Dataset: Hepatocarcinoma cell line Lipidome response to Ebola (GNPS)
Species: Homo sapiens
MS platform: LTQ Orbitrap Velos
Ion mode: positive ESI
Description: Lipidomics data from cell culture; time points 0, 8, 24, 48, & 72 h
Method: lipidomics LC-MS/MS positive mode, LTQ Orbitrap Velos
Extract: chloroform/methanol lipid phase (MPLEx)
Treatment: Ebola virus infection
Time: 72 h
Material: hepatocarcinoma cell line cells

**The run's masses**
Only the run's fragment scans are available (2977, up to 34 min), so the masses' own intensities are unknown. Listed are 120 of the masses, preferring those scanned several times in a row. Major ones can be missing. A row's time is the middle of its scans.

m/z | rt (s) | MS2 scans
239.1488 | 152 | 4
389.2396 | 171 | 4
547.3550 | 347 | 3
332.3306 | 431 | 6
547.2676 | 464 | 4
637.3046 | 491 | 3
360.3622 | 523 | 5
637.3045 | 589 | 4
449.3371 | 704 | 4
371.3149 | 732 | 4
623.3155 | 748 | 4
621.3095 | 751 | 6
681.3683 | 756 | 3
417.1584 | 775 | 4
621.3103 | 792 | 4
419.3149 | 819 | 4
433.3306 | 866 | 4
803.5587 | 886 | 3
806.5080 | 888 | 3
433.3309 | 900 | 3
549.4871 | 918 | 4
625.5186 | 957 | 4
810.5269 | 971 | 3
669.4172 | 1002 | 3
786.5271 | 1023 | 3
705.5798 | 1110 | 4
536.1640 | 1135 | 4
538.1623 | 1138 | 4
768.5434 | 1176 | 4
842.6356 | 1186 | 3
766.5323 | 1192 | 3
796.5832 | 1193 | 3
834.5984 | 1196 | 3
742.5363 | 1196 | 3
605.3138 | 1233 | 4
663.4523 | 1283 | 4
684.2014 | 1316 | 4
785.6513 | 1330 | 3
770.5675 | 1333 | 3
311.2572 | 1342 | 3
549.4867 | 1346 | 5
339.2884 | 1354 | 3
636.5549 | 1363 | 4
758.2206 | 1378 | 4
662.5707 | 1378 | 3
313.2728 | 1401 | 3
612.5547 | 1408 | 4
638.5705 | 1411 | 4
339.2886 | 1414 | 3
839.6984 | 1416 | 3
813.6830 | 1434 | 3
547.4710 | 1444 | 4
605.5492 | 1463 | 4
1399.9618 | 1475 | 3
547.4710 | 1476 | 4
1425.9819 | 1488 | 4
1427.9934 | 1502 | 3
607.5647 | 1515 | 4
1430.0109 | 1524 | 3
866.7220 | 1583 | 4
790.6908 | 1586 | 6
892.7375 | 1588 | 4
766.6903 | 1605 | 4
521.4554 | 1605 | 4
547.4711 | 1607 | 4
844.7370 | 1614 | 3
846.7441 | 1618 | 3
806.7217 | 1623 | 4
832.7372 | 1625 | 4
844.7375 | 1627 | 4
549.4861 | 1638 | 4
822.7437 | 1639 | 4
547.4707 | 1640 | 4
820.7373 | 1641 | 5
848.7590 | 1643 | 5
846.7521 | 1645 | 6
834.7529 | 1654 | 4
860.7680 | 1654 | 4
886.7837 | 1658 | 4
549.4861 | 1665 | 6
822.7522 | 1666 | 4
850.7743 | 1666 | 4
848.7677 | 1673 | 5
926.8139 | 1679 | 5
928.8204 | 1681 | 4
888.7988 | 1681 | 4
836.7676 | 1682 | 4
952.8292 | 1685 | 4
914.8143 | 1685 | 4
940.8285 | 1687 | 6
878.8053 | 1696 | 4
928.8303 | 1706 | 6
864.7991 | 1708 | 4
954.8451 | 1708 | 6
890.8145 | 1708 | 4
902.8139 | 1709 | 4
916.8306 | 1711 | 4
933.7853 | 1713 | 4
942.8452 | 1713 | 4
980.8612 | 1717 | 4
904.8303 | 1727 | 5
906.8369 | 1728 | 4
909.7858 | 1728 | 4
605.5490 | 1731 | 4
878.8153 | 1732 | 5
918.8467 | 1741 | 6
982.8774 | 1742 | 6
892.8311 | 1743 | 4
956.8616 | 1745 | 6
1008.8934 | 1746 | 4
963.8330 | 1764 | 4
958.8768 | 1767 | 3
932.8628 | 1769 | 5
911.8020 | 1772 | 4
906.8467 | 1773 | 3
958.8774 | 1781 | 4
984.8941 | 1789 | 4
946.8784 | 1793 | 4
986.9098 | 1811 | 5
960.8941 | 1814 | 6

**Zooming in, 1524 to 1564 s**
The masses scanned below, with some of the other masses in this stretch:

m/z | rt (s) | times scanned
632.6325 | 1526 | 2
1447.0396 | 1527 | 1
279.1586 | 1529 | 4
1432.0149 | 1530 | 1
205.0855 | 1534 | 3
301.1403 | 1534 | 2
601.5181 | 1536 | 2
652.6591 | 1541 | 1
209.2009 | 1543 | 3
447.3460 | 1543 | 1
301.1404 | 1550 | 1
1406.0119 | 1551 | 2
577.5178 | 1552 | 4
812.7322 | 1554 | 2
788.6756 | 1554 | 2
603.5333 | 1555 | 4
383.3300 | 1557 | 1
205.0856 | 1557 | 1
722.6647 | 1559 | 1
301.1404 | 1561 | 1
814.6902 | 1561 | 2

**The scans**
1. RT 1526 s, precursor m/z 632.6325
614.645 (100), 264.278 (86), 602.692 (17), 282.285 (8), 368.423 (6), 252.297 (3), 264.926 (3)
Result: Ion formula C42H82NO2+; adduct and structure open. This scan alone may not settle the call. Much of the strong signal is not assigned to this ion.

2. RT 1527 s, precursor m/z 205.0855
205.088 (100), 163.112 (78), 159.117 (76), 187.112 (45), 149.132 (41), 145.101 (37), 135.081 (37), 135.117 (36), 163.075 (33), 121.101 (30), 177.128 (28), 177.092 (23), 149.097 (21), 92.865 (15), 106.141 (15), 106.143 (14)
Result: Tentative composition C12H13O3+. This scan alone may not settle the call.

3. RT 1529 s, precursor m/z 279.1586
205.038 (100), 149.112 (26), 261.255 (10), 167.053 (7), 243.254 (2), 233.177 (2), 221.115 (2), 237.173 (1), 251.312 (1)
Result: Tentative composition C16H23O4+. Much of the strong signal is not assigned to this ion.

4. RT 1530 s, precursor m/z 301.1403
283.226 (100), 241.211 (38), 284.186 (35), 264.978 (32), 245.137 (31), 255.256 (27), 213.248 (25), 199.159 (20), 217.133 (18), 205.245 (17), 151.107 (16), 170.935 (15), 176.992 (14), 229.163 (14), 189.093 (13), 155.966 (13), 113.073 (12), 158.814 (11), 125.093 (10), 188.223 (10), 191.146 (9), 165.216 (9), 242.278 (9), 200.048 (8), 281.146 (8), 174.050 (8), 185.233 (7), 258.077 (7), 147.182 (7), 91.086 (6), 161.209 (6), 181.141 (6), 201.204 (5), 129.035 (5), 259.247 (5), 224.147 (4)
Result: Tentative composition C16H22NaO4+. This scan alone may not settle the call. Much of the strong signal is not assigned to this ion.

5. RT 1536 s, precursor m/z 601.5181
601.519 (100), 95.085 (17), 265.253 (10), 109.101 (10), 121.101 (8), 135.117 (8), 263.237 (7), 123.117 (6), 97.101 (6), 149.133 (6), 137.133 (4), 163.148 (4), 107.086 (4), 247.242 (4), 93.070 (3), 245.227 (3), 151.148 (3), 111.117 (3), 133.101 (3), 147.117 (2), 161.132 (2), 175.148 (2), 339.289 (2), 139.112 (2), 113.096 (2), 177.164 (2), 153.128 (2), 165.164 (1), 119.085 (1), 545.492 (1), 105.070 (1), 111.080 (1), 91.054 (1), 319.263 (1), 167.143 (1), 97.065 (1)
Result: Likely formula C39H70O5 ([M+H-H2O]+, ion C39H69O4+).
Assigned peaks: 601.519: precursor | 545.492: C36H65O3+ loss of C3H4O | 339.289: C21H39O3+ | 319.263: C21H35O2+ | 265.253: C18H33O+ | 263.237: C18H31O+ | 247.242: C18H31+ | 245.227: C18H29+ | 177.164: C13H21+ | 175.148: C13H19+ | 167.143: C11H19O+ | 165.164: C12H21+ | 163.148: C12H19+ | 161.132: C12H17+ | 153.128: C10H17O+ | 151.148: C11H19+ | 149.133: C11H17+ | 147.117: C11H15+ | 139.112: C9H15O+ | 137.133: C10H17+ | 135.117: C10H15+ | 133.101: C10H13+ | 123.117: C9H15+ | 121.101: C9H13+ | 119.085: C9H11+ | 113.096: C7H13O+ | 111.117: C8H15+ | 111.080: C7H11O+ | 109.101: C8H13+ | 107.086: C8H11+ | 105.070: C8H9+ | 97.101: C7H13+ | 97.065: C6H9O+ | 95.085: C7H11+ | 93.070: C7H9+ | 91.054: C7H7+

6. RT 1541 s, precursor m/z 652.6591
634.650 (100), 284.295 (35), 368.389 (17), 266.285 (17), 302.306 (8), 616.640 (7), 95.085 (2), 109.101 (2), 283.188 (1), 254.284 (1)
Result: Lipid Cer 42:0;O2 (C42H85NO3, [M+H]+), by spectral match. (ceramide).
Assigned peaks: 634.650: C42H84NO2+ loss of H2O | 616.640: C42H82NO+ loss of 2 H2O | 368.389: C24H50NO+ | 302.306: C18H40NO2+ | 284.295: C18H38NO+ | 266.285: C18H36N+ | 254.284: C17H36N+ | 109.101: C8H13+ | 95.085: C7H11+

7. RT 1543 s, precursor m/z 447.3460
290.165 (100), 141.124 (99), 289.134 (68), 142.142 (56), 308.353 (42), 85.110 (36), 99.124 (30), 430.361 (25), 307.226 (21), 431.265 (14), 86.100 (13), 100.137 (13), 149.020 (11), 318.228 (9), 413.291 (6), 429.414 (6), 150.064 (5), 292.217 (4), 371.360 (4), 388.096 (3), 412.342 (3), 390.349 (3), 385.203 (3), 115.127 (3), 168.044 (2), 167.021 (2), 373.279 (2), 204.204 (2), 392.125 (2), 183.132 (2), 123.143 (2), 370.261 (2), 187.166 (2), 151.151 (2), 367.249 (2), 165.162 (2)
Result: Tentative composition C28H47O4+. Much of the strong signal is not assigned to this ion.

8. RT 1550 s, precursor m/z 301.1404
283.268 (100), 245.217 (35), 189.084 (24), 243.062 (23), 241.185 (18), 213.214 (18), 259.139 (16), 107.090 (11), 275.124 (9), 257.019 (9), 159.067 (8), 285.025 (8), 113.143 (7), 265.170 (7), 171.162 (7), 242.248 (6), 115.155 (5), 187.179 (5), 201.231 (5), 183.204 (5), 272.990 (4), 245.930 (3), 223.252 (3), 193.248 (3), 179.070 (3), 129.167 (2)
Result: Tentative composition C16H22NaO4+. This scan alone may not settle the call. Much of the strong signal is not assigned to this ion.

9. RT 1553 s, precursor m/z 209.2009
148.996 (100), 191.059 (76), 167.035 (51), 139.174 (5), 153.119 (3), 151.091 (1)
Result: Ion formula C13H25N2+; adduct and structure open. This scan alone may not settle the call. Much of the strong signal is not assigned to this ion.

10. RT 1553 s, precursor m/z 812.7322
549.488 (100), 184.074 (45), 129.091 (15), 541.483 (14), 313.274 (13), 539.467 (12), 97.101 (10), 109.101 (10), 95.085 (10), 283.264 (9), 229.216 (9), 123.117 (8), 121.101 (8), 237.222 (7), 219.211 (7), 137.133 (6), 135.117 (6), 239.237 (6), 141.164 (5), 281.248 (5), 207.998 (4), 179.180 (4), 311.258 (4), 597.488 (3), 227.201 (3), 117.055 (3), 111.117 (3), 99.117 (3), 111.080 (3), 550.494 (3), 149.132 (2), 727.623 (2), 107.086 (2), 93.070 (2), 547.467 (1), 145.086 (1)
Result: Small ions: 141.164 C10H21+, 137.133 C10H17+, 135.117 C10H15+, 129.091 C7H13O2+, 123.117 C9H15+, 121.101 C9H13+, 109.101 C8H13+, 97.101 C7H13+, 95.085 C7H11+. Formula: undetermined. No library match.

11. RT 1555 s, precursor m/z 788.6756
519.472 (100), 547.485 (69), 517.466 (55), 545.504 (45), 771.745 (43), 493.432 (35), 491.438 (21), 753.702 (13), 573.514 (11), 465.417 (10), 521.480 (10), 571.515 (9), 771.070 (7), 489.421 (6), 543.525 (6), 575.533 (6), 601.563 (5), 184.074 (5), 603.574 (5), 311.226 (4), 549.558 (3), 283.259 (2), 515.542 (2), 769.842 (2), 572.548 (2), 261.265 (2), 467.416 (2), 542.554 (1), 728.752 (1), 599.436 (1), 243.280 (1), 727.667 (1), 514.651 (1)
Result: Tentative composition C49H90NO6+.

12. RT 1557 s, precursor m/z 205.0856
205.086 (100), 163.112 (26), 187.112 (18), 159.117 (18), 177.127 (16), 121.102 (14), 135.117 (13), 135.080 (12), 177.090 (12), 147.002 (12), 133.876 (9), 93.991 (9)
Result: Tentative composition C12H13O3+. This scan alone may not settle the call.

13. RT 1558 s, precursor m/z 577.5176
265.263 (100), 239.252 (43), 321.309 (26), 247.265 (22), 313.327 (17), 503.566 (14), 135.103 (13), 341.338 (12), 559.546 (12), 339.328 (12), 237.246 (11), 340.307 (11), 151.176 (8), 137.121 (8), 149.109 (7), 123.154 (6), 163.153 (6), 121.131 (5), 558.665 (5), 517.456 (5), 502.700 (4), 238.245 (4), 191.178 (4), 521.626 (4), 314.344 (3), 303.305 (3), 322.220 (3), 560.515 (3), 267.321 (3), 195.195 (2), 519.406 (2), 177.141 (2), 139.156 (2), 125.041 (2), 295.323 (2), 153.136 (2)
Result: Ion formula C37H69O4+; adduct and structure open. This scan alone may not settle the call. Much of the strong signal is not assigned to this ion.

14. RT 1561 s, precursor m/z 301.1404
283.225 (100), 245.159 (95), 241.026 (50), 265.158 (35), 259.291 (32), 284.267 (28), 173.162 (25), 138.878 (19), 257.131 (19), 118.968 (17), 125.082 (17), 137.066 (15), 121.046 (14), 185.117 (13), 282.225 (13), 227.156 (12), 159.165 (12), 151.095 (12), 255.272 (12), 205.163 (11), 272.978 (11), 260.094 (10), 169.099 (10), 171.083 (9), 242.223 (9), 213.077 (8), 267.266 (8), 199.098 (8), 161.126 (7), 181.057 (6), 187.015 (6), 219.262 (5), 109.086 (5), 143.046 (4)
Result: Ion formula C16H22NaO4+; adduct and structure open. This ion alone may not settle the call. Much of the strong signal is not assigned to this ion.

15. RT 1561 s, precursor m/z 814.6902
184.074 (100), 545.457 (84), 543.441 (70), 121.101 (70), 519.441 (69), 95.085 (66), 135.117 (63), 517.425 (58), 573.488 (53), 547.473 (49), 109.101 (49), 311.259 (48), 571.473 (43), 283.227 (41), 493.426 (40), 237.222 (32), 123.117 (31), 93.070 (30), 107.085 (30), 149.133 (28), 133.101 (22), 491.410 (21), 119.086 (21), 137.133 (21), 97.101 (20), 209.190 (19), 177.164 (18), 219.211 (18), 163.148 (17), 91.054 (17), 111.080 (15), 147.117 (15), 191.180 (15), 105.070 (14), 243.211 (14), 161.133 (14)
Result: triacylglycerol; TG 48:5; C51H88O6; [M+NH4]+.
Assigned peaks: 573.488: C37H65O4+ | 571.473: C37H63O4+ | 547.473: C35H63O4+ | 545.457: C35H61O4+ | 543.441: C35H59O4+ | 519.441: C33H59O4+ | 517.425: C33H57O4+ | 493.426: C31H57O4+ | 491.410: C31H55O4+ | 311.259: C19H35O3+ | 283.227: C17H31O3+ | 243.211: C18H27+ | 237.222: C16H29O+ | 219.211: C16H27+ | 209.190: C14H25O+ | 191.180: C14H23+ | 177.164: C13H21+ | 163.148: C12H19+ | 161.133: C12H17+ | 149.133: C11H17+ | 147.117: C11H15+ | 137.133: C10H17+ | 135.117: C10H15+ | 133.101: C10H13+ | 123.117: C9H15+ | 121.101: C9H13+ | 119.086: C9H11+ | 111.080: C7H11O+ | 109.101: C8H13+ | 107.085: C8H11+ | 105.070: C8H9+ | 97.101: C7H13+ | 95.085: C7H11+ | 93.070: C7H9+ | 91.054: C7H7+

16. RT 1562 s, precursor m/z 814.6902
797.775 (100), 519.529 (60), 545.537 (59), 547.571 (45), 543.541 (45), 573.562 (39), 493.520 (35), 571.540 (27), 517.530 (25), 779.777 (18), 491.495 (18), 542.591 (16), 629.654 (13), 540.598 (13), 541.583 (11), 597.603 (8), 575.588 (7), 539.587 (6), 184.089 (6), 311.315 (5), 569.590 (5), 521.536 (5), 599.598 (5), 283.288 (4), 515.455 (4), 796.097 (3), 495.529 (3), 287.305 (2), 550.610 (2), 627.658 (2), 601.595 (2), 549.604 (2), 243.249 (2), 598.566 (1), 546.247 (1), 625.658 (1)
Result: Tentative composition C51H92NO6+.

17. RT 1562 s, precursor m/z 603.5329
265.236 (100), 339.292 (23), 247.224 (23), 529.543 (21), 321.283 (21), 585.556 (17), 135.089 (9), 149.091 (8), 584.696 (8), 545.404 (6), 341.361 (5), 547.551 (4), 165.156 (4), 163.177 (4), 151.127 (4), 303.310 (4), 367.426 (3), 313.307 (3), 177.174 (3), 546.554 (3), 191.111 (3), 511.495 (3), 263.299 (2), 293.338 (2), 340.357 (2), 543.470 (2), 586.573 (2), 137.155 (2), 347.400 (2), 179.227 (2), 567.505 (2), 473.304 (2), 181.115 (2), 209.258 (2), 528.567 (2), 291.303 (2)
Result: Ion formula C39H71O4+; adduct and structure open. This scan alone may not settle the call. Much of the strong signal is not assigned to this ion.

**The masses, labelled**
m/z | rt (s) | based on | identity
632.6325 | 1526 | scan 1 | probably C42H82NO2+ (the spectrum may be mixed)
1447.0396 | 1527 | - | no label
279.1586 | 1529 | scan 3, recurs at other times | tentatively C16H23O4+ (the spectrum may be mixed) (perhaps background, or a peak's tail)
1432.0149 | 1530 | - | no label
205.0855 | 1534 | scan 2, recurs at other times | tentatively C12H13O3+ (perhaps background, or a peak's tail)
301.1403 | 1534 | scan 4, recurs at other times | tentatively C16H22NaO4+ (the spectrum may be mixed) (perhaps background, or a peak's tail)
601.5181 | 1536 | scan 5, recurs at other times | probably C39H70O5 [M+H-H2O]+ (perhaps background, or a peak's tail)
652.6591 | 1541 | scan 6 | putatively Cer 42:0;O2, C42H85NO3 [M+H]+
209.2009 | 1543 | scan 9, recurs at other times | probably C13H25N2+ (the spectrum may be mixed) (perhaps background, or a peak's tail)
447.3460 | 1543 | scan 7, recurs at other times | tentatively C28H47O4+ (the spectrum may be mixed) (perhaps background, or a peak's tail)
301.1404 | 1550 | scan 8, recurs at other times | tentatively C16H22NaO4+ (the spectrum may be mixed) (perhaps background, or a peak's tail)
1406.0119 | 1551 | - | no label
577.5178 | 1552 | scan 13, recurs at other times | probably C37H69O4+ (the spectrum may be mixed) (perhaps background, or a peak's tail)
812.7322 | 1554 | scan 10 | no label
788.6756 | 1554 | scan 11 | tentatively C49H90NO6+
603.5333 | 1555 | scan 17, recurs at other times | probably C39H71O4+ (the spectrum may be mixed) (perhaps background, or a peak's tail)
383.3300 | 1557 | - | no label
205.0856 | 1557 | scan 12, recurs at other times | tentatively C12H13O3+ (perhaps background, or a peak's tail)
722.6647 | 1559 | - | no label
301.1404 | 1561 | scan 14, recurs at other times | probably C16H22NaO4+ (the spectrum may be mixed) (perhaps background, or a peak's tail)
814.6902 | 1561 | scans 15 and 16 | TG 48:5, C51H88O6 [M+NH4]+